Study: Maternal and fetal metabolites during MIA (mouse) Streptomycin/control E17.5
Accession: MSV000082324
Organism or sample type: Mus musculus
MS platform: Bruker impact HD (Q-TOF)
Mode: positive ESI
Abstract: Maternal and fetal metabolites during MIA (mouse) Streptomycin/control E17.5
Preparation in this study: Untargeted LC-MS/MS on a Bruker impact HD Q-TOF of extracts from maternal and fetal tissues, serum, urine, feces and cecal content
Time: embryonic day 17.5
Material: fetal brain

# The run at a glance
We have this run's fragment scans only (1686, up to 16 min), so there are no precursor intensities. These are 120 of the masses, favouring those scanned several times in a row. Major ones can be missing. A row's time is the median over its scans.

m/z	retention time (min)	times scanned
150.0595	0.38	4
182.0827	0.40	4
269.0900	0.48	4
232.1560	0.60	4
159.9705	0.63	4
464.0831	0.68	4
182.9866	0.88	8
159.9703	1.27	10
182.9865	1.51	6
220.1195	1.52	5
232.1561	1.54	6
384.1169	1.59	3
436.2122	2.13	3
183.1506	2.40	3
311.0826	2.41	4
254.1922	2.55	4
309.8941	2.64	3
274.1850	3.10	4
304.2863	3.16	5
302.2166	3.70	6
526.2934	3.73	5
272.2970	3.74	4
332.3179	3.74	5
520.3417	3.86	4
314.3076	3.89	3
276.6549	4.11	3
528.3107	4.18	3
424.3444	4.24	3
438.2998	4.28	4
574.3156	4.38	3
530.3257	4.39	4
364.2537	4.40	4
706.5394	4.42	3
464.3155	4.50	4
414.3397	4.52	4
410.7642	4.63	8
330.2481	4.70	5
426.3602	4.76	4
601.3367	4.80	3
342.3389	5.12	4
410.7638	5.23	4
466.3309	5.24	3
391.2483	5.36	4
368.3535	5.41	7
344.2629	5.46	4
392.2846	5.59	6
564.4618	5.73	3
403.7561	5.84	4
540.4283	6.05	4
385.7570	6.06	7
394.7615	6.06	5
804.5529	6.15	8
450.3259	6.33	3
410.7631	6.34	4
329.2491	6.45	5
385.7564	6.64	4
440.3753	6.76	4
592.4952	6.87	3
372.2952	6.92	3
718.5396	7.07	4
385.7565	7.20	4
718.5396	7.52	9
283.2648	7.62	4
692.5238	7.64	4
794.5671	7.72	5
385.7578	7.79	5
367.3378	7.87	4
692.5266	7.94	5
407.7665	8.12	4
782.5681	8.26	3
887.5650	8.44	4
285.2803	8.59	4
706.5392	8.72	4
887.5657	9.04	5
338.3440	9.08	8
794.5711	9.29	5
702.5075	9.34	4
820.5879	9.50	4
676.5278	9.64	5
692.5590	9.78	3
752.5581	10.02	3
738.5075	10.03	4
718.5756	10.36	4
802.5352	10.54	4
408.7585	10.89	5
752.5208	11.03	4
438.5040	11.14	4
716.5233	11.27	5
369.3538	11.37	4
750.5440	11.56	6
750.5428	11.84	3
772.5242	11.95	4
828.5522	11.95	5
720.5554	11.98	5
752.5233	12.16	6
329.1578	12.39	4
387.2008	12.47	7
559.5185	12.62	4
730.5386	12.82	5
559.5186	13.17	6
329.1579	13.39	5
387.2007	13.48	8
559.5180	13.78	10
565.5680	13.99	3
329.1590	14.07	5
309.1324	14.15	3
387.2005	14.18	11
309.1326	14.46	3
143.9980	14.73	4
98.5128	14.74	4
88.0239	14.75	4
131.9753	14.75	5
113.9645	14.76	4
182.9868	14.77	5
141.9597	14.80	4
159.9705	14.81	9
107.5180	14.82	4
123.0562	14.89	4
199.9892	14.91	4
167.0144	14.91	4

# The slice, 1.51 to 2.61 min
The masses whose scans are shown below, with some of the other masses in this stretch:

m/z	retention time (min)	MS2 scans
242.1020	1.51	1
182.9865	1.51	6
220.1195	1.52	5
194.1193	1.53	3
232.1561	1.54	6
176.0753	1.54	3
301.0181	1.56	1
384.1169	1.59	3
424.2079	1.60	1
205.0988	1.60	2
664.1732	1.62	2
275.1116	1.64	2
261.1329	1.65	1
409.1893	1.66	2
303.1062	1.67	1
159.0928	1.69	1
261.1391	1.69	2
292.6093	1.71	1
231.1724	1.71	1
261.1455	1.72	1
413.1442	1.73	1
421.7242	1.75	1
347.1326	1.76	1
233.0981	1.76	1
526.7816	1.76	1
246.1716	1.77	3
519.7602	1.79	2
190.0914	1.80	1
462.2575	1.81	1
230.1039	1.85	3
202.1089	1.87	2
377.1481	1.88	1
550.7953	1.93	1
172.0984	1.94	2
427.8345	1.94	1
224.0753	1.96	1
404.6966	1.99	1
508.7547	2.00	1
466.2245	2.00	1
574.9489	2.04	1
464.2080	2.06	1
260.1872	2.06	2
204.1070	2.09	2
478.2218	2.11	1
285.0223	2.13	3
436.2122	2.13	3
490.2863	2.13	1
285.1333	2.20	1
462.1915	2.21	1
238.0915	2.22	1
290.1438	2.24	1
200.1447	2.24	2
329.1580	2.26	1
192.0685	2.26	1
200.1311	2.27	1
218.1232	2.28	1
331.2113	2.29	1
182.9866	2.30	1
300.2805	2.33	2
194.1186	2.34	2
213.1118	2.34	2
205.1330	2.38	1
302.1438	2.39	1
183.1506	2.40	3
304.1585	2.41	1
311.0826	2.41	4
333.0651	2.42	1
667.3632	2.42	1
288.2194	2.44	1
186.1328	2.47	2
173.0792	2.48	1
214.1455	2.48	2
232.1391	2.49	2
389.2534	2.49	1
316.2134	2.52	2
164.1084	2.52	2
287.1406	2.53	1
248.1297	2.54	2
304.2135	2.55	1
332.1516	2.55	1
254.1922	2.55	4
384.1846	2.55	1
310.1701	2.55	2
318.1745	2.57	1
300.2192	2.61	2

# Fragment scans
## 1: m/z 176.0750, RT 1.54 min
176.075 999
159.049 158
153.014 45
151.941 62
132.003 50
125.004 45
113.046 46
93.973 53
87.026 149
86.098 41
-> The ion is C7H14NO2S+. A better scan would help confirm this.

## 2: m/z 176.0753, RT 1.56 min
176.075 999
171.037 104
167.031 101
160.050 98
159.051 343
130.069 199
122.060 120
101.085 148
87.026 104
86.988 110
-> The ion is C7H14NO2S+. A better scan would help confirm this.

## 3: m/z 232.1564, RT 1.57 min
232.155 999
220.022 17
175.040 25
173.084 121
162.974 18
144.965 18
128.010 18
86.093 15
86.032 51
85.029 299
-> Ion formula probably C11H22NO4+.
Fragment ions:
  m/z 85.029 C4H5O2+
  m/z 232.155 precursor

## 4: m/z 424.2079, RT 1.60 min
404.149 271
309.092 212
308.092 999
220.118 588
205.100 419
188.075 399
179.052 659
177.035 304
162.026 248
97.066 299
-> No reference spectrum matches. Formula: undetermined.

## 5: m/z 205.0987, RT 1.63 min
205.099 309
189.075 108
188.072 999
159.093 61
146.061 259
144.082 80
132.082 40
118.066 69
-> Neutral formula C11H12N2O2 ([M+H]+); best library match Tryptophan, SMILES NC(Cc1c[nH]c2ccccc12)C(=O)O. The isomer O=C(O)CNCc1c[nH]c2ccccc12 fits about as well. Compound class: Organoheterocyclic compounds / Indoles and derivatives.
Fragment ions:
  m/z 118.066 C8H8N+
  m/z 132.082 C9H10N+
  m/z 144.082 C10H10N+
  m/z 146.061 C9H8NO+
  m/z 159.093 C10H11N2+
  m/z 188.072 C11H10NO2+
  m/z 205.099 precursor

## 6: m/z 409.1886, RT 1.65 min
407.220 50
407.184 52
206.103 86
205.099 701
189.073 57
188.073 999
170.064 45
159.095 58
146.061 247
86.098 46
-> Comes out with scan 5, and the two masses fit one molecule, C11H12N2O2, as [M+H]+ there and [2M+H]+ here. The ion is then C22H25N4O4+.
Fragment ions:
  m/z 86.098 C5H12N+
  m/z 146.061 C9H8NO+
  m/z 188.073 C11H10NO2+
  m/z 205.099 C11H13N2O2+

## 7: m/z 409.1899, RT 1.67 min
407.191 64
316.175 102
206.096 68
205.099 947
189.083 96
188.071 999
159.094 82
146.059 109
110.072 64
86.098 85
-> Comes out with scan 5, and together they fit one molecule, C11H12N2O2, as [M+H]+ there and [2M+H]+ here. The ion is then C22H25N4O4+.
Fragment ions:
  m/z 86.098 C5H12N+
  m/z 110.072 C5H8N3+
  m/z 159.094 C10H11N2+
  m/z 188.071 C11H10NO2+
  m/z 205.099 C11H13N2O2+

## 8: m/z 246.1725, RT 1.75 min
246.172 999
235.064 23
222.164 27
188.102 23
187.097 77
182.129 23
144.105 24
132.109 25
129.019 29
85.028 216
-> Ion formula probably C12H24NO4+.
Fragment ions:
  m/z 85.028 C4H5O2+
  m/z 129.019 C5H5O4+
  m/z 187.097 C9H15O4+
  m/z 246.172 precursor

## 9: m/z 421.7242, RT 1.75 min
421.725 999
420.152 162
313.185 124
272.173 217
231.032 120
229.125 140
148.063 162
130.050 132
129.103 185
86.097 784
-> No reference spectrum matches. Formula: undetermined. Fragments with one fitting formula: 86.097 C5H12N+.

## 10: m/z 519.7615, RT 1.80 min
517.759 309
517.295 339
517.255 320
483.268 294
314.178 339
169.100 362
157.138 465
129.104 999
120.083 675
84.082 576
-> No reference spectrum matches. Formula: undetermined. Fragments with one fitting formula: 84.082 C5H10N+.

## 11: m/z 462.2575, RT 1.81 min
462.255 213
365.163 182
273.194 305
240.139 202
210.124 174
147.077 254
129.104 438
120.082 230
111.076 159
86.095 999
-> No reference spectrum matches. Formula: undetermined. Fragments with one fitting formula: 147.077 C5H11N2O3+, 120.082 C8H10N+.

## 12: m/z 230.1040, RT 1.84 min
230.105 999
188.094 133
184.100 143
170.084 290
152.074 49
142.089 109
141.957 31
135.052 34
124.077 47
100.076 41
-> Ion formula probably C10H16NO5+.
Fragment ions:
  m/z 100.076 C5H10NO+
  m/z 124.077 C7H10NO+
  m/z 170.084 C8H12NO3+
  m/z 184.100 C9H14NO3+
  m/z 188.094 C8H14NO4+
  m/z 230.105 precursor

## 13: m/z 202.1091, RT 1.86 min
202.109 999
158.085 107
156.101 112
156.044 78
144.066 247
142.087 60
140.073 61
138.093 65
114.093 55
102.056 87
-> Ion C9H16NO4+, likely [M+H]+ of C9H15NO4; structure open. Likely class: Carboxylic acids and derivatives.
Fragment ions:
  m/z 102.056 C4H8NO2+
  m/z 114.093 C6H12NO+
  m/z 138.093 C8H12NO+
  m/z 140.073 C7H10NO2+
  m/z 142.087 C7H12NO2+
  m/z 144.066 C6H10NO3+
  m/z 202.109 precursor

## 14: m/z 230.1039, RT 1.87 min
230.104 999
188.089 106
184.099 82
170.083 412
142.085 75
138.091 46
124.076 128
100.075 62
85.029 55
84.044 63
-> Ion formula probably C10H16NO5+. A better scan would help confirm this.
Fragment ions:
  m/z 84.044 C4H6NO+
  m/z 85.029 C4H5O2+
  m/z 100.075 C5H10NO+
  m/z 124.076 C7H10NO+
  m/z 138.091 C8H12NO+
  m/z 170.083 C8H12NO3+
  m/z 184.099 C9H14NO3+
  m/z 230.104 precursor

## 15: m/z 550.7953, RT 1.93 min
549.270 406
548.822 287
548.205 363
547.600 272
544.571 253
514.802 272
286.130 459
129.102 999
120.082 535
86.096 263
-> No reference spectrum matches. Formula: undetermined. Fragments with one fitting formula: 120.082 C8H10N+, 86.096 C5H12N+.

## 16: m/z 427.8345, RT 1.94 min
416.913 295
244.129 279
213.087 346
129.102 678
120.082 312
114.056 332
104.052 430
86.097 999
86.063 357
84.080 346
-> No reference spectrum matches. Formula: undetermined. Fragments with one fitting formula: 120.082 C8H10N+, 114.056 C5H8NO2+, 86.097 C5H12N+.

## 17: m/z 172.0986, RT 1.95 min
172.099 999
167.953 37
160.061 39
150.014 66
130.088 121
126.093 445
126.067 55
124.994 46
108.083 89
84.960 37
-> Ion C8H14NO3+, likely [M+H]+ of C8H13NO3; structure open. Likely class: Carboxylic acids and derivatives.
Fragment ions:
  m/z 108.083 C7H10N+
  m/z 126.093 C7H12NO+
  m/z 130.088 C6H12NO2+
  m/z 172.099 precursor

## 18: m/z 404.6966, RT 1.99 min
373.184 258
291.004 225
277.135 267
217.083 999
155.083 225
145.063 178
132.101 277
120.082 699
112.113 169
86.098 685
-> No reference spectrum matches. Formula: undetermined. Fragments with one fitting formula: 120.082 C8H10N+, 112.113 C7H14N+, 86.098 C5H12N+.

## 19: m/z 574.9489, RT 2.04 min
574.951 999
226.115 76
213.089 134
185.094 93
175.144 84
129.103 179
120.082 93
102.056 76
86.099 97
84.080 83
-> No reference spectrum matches. Formula: undetermined. Fragments with one fitting formula: 120.082 C8H10N+, 102.056 C4H8NO2+, 86.099 C5H12N+, 84.080 C5H10N+.

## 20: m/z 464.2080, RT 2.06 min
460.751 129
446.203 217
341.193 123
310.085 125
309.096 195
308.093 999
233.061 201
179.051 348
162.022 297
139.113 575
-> [M+H]+ of C19H33N3O8S; a weak lead is 4-hydroxynonenal glutathione, CCCCCC(O)C(CC=O)SCC(NC(=O)CCC(N)C(=O)O)C(=O)NCC(=O)O or something close to it. Likely class: Carboxylic acids and derivatives.
Fragment ions:
  m/z 139.113 C9H15O+
  m/z 162.022 C5H8NO3S+
  m/z 308.093 C10H18N3O6S+
  m/z 446.203 C19H32N3O7S+
Possible structures for C19H33N3O8S [M+H]+ (probability):
  4-hydroxynonenal glutathione, CCCCCC(O)C(CC=O)SCC(NC(=O)CCC(N)C(=O)O)C(=O)NCC(=O)O, p=0.23
  GSHNA, CCCCCC1OC(O)CC1SCC(NC(=O)CCC(N)C(=O)O)C(=O)NCC(=O)O, p=0.20
  none of these, p=0.57

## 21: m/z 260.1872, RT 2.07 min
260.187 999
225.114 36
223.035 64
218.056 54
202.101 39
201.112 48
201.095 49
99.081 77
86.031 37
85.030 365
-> Ion formula probably C13H26NO4+.
Fragment ions:
  m/z 85.030 C4H5O2+
  m/z 99.081 C6H11O+
  m/z 260.187 precursor

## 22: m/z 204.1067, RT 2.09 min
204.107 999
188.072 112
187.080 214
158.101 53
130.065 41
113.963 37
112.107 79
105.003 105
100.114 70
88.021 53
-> Ion C9H18NO2S+, likely [M+H]+ of C9H17NO2S; structure open. Likely class: Carboxylic acids and derivatives. A better scan would help confirm this.
Fragment ions:
  m/z 88.021 C3H6NS+
  m/z 100.114 C6H14N+
  m/z 158.101 C8H16NS+
  m/z 187.080 C9H15O2S+
  m/z 204.107 precursor
Possible structures for C9H17NO2S [M+H]+ (probability):
  2-pentyl-1,3-thiazolidine-4-carboxylic acid, CCCCCC1NC(C(=O)O)CS1, p=0.20
  2-pentan-2-yl-1,3-thiazolidine-4-carboxylic acid, CCCC(C)C1NC(C(=O)O)CS1, p=0.08
  CC(C)CCC1NC(C(=O)O)CS1 (in silico), p=0.05
  none of these, p=0.67

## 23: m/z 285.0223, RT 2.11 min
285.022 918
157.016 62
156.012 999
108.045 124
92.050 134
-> Tentatively Sulfachloropyridazine, Nc1ccc(S(=O)(=O)Nc2ccc(Cl)nn2)cc1 (C10H9ClN4O2S, [M+H]+). Likely class: Benzene and substituted derivatives.
Fragment ions:
  m/z 92.050 C6H6N+
  m/z 108.045 C6H6NO+
  m/z 156.012 C6H6NO2S+
  m/z 285.022 precursor
Possible structures for C10H9ClN4O2S [M+H]+ (probability):
  Sulfachloropyridazine, Nc1ccc(S(=O)(=O)Nc2ccc(Cl)nn2)cc1, p=0.61
  Sulfaclozine, Nc1ccc(S(=O)(=O)Nc2cncc(Cl)n2)cc1, p=0.04
  none of these, p=0.35

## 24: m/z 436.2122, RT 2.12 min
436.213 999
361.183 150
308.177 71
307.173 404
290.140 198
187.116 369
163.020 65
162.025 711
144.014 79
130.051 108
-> Ion C18H34N3O7S+, likely [M+H]+ of C18H33N3O7S; structure open. Likely class: Carboxylic acids and derivatives.
Fragment ions:
  m/z 130.051 C5H8NO3+
  m/z 187.116 C10H19OS+
  m/z 290.140 C16H20NO4+
  m/z 361.183 C16H29N2O5S+
  m/z 436.213 precursor
Possible structures for C18H33N3O7S [M+H]+ (probability):
  Glutamyl-S-(C8H17O)-cysteinylglycine, CCCCCCCC(O)SCC(NC(=O)CCC(N)C(=O)O)C(=O)NCC(=O)O, p=0.16
  NC(CCC(=O)NC(CSCCCCCCCCO)C(=O)NCC(=O)O)C(=O)O (in silico), p=0.06
  CCCCCCC(O)CSCC(NC(=O)CCC(N)C(=O)O)C(=O)NCC(=O)O (in silico), p=0.03
  none of these, p=0.75

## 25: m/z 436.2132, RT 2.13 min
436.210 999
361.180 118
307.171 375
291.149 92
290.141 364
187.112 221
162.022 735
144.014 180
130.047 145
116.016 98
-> Ion C18H34N3O7S+, likely [M+H]+ of C18H33N3O7S; structure open. Likely class: Carboxylic acids and derivatives.
Fragment ions:
  m/z 116.016 C4H6NOS+
  m/z 162.022 C5H8NO3S+
  m/z 290.141 C16H20NO4+
  m/z 307.171 C13H27N2O4S+
  m/z 361.180 C16H29N2O5S+
  m/z 436.210 precursor
Possible structures for C18H33N3O7S [M+H]+ (probability):
  Glutamyl-S-(C8H17O)-cysteinylglycine, CCCCCCCC(O)SCC(NC(=O)CCC(N)C(=O)O)C(=O)NCC(=O)O, p=0.10
  CCC(O)CCCCCSCC(NC(=O)CCC(N)C(=O)O)C(=O)NCC(=O)O (in silico), p=0.06
  NC(CCC(=O)NC(CSCCCCCCCCO)C(=O)NCC(=O)O)C(=O)O (in silico), p=0.05
  none of these, p=0.79

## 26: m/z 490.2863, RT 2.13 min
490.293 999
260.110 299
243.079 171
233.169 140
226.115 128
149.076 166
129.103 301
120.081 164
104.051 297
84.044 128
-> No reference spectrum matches. Formula: undetermined. Fragments with one fitting formula: 104.051 C7H6N+.

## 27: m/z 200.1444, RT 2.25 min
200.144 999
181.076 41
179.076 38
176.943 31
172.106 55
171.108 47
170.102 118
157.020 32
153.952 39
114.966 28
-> The ion is C14H18N+. A better scan would help confirm this.

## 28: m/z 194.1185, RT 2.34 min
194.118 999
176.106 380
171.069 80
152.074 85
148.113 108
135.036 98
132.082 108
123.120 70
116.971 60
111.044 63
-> Ion formula probably C11H16NO2+.

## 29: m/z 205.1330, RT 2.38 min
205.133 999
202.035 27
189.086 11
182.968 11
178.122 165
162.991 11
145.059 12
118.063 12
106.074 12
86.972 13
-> Ion C10H18N2NaO+, likely [M+Na]+ of C10H18N2O; structure open. This ion alone may not settle the call.
Fragment ions:
  m/z 118.063 C6H9NNa+
  m/z 178.122 C9H17NNaO+
  m/z 205.133 precursor

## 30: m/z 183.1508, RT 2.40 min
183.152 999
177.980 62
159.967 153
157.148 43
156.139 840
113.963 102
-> Elutes with scan 29, and together they fit one molecule, C10H18N2O, as [M+Na]+ there and [M+H]+ here. So this ion is probably C10H19N2O+.
Fragment ions:
  m/z 156.139 C9H18NO+
  m/z 183.152 precursor

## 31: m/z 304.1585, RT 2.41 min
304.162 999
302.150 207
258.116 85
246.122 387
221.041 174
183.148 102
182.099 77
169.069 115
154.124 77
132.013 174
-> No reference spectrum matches. Formula: undetermined. Losses from the precursor: C2H6O to 258.116.

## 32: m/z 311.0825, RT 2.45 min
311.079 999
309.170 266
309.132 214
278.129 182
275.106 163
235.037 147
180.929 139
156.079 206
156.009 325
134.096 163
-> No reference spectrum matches. Formula: undetermined. Losses from the precursor: HCl to 275.106.

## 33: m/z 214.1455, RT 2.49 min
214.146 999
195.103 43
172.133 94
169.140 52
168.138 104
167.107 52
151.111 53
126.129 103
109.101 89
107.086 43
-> Ion C11H20NO3+, likely [M+H]+ of C11H19NO3; structure open. Likely class: Carboxylic acids and derivatives.
Fragment ions:
  m/z 107.086 C8H11+
  m/z 109.101 C8H13+
  m/z 126.129 C8H16N+
  m/z 151.111 C10H15O+
  m/z 167.107 C10H15O2+
  m/z 168.138 C10H18NO+
  m/z 172.133 C9H18NO2+
  m/z 214.146 precursor

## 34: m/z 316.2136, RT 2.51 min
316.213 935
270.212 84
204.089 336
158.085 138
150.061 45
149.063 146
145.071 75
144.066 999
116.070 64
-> Ion C16H30NO5+, likely [M+H]+ of C16H29NO5; structure open. A better scan would help confirm this.
Fragment ions:
  m/z 116.070 C5H10NO2+
  m/z 144.066 C6H10NO3+
  m/z 204.089 C8H14NO5+
  m/z 316.213 precursor

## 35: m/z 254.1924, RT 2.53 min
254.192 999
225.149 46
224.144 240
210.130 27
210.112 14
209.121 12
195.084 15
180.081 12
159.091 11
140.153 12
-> Ion formula probably C18H24N+. A better scan would help confirm this.
Fragment ions:
  m/z 210.130 C15H16N+
  m/z 224.144 C16H18N+
  m/z 254.192 precursor

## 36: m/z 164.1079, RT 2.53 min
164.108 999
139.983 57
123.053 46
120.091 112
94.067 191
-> Ion formula probably C10H14NO+.

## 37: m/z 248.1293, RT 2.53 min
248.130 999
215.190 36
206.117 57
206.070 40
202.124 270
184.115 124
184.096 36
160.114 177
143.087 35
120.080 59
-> Ion C14H18NO3+, likely [M+H]+ of C14H17NO3; structure open. Likely class: Carboxylic acids and derivatives.
Fragment ions:
  m/z 143.087 C11H11+
  m/z 160.114 C11H14N+
  m/z 184.115 C13H14N+
  m/z 202.124 C13H16NO+
  m/z 248.130 precursor

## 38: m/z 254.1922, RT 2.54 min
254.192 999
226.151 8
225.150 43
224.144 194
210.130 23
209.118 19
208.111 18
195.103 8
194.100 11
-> Ion formula probably C18H24N+. A better scan would help confirm this.
Fragment ions:
  m/z 210.130 C15H16N+
  m/z 224.144 C16H18N+
  m/z 254.192 precursor

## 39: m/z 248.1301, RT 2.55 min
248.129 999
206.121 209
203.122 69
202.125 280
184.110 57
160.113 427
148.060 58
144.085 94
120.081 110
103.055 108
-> Ion C14H18NO3+, likely [M+H]+ of C14H17NO3; structure open. A better scan would help confirm this.
Fragment ions:
  m/z 103.055 C8H7+
  m/z 120.081 C8H10N+
  m/z 160.113 C11H14N+
  m/z 202.125 C13H16NO+
  m/z 248.129 precursor
Possible structures for C14H17NO3 [M+H]+ (probability):
  2-(4-oxopent-2-en-2-ylamino)-3-phenylpropanoic acid, CC(=O)C=C(C)NC(Cc1ccccc1)C(=O)O, p=0.12
  none of these, p=0.88

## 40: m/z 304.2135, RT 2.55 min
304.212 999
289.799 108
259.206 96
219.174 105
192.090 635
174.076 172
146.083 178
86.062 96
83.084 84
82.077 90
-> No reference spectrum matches. Candidate ion formulas, none certain: C15H30NO5+ 0.33. Fragments with one fitting formula: 86.062 C4H8NO+.

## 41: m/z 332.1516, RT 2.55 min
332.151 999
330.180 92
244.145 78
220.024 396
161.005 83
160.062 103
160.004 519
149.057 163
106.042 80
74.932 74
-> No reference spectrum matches. Formula: undetermined.

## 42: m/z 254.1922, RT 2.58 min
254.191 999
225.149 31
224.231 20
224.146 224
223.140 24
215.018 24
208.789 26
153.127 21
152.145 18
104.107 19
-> Ion formula probably C18H24N+. A better scan would help confirm this.
Fragment ions:
  m/z 152.145 C10H18N+
  m/z 224.146 C16H18N+
  m/z 254.191 precursor

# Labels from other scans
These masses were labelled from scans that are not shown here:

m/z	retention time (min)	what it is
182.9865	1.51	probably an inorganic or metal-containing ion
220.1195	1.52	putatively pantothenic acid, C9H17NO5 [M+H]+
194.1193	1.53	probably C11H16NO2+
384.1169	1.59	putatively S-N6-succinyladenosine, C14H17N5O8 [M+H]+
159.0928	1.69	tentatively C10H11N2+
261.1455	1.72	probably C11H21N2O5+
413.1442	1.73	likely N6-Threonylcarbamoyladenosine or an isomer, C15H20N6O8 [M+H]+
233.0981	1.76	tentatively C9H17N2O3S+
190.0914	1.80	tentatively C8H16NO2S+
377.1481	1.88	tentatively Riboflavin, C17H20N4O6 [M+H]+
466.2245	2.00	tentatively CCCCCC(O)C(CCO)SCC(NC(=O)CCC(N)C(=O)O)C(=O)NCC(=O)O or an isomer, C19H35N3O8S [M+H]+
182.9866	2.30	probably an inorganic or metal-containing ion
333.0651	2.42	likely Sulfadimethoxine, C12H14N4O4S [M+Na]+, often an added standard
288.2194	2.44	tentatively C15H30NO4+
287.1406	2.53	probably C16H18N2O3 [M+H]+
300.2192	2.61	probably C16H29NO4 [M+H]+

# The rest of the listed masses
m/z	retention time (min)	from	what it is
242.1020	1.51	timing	probably [M+Na]+ of the molecule that gives 220.1195 (putatively pantothenic acid)
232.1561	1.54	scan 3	tentatively C11H22NO4+
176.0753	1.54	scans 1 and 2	probably C7H14NO2S+
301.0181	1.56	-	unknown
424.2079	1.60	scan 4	unknown
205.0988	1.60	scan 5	putatively Tryptophan or an isomer, C11H12N2O2 [M+H]+
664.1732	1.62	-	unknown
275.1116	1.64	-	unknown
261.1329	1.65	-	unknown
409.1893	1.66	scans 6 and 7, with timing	probably [2M+H]+ of the molecule that gives 205.0988 (putatively Tryptophan or an isomer)
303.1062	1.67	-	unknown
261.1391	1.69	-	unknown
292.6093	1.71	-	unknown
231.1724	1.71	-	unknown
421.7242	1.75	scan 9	unknown
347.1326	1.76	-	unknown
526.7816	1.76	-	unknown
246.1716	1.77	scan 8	tentatively C12H24NO4+
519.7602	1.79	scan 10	unknown
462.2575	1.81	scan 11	unknown
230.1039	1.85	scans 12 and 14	tentatively C10H16NO5+
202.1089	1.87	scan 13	probably C9H15NO4 [M+H]+
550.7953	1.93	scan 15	unknown
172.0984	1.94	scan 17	probably C8H13NO3 [M+H]+
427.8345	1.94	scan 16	unknown
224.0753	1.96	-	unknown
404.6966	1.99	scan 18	unknown
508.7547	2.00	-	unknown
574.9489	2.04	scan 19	unknown
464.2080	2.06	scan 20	tentatively 4-hydroxynonenal glutathione or an isomer, C19H33N3O8S [M+H]+
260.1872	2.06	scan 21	tentatively C13H26NO4+
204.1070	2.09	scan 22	probably C9H17NO2S [M+H]+
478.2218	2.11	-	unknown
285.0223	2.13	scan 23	tentatively Sulfachloropyridazine, C10H9ClN4O2S [M+H]+, often an added standard
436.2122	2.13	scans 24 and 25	probably C18H33N3O7S [M+H]+
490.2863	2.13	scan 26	unknown
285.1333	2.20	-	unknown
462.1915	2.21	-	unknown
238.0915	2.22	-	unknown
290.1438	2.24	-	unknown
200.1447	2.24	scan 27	probably C14H18N+
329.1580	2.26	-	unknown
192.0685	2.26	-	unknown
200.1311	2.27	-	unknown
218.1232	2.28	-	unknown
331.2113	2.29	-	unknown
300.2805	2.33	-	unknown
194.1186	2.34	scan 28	tentatively C11H16NO2+
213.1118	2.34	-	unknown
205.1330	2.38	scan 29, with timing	probably [M+Na]+ of the molecule that gives 183.1506 (C10H18N2O)
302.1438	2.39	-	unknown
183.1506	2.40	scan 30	probably C10H18N2O [M+H]+
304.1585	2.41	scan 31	unknown
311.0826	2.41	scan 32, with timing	probably [M+H]+ of the molecule that gives 333.0651 (likely Sulfadimethoxine), often an added standard
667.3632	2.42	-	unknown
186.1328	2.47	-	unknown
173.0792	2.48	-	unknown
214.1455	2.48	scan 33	probably C11H19NO3 [M+H]+
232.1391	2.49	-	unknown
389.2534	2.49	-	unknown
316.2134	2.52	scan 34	probably C16H29NO5 [M+H]+
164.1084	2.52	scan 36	tentatively C10H14NO+
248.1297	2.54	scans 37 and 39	probably C14H17NO3 [M+H]+
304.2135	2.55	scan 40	unknown
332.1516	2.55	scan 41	unknown
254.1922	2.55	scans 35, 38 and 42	tentatively C18H24N+
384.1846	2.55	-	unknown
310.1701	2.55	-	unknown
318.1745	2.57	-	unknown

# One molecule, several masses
- At 1.52 min, 2 masses probably come from one molecule, putatively pantothenic acid (C9H17NO5): 220.1195 [M+H]+ and 242.1020 [M+Na]+.
- At 1.60 min, 2 masses probably come from one molecule, putatively Tryptophan or an isomer (C11H12N2O2): 205.0988 [M+H]+ and 409.1893 [2M+H]+.
- At 2.40 min, 2 masses probably come from one molecule, C10H18N2O: 183.1506 [M+H]+ and 205.1330 [M+Na]+.
- At 2.42 min, 2 masses probably come from one molecule, likely Sulfadimethoxine (C12H14N4O4S), often an added standard: 333.0651 [M+Na]+ and 311.0826 [M+H]+.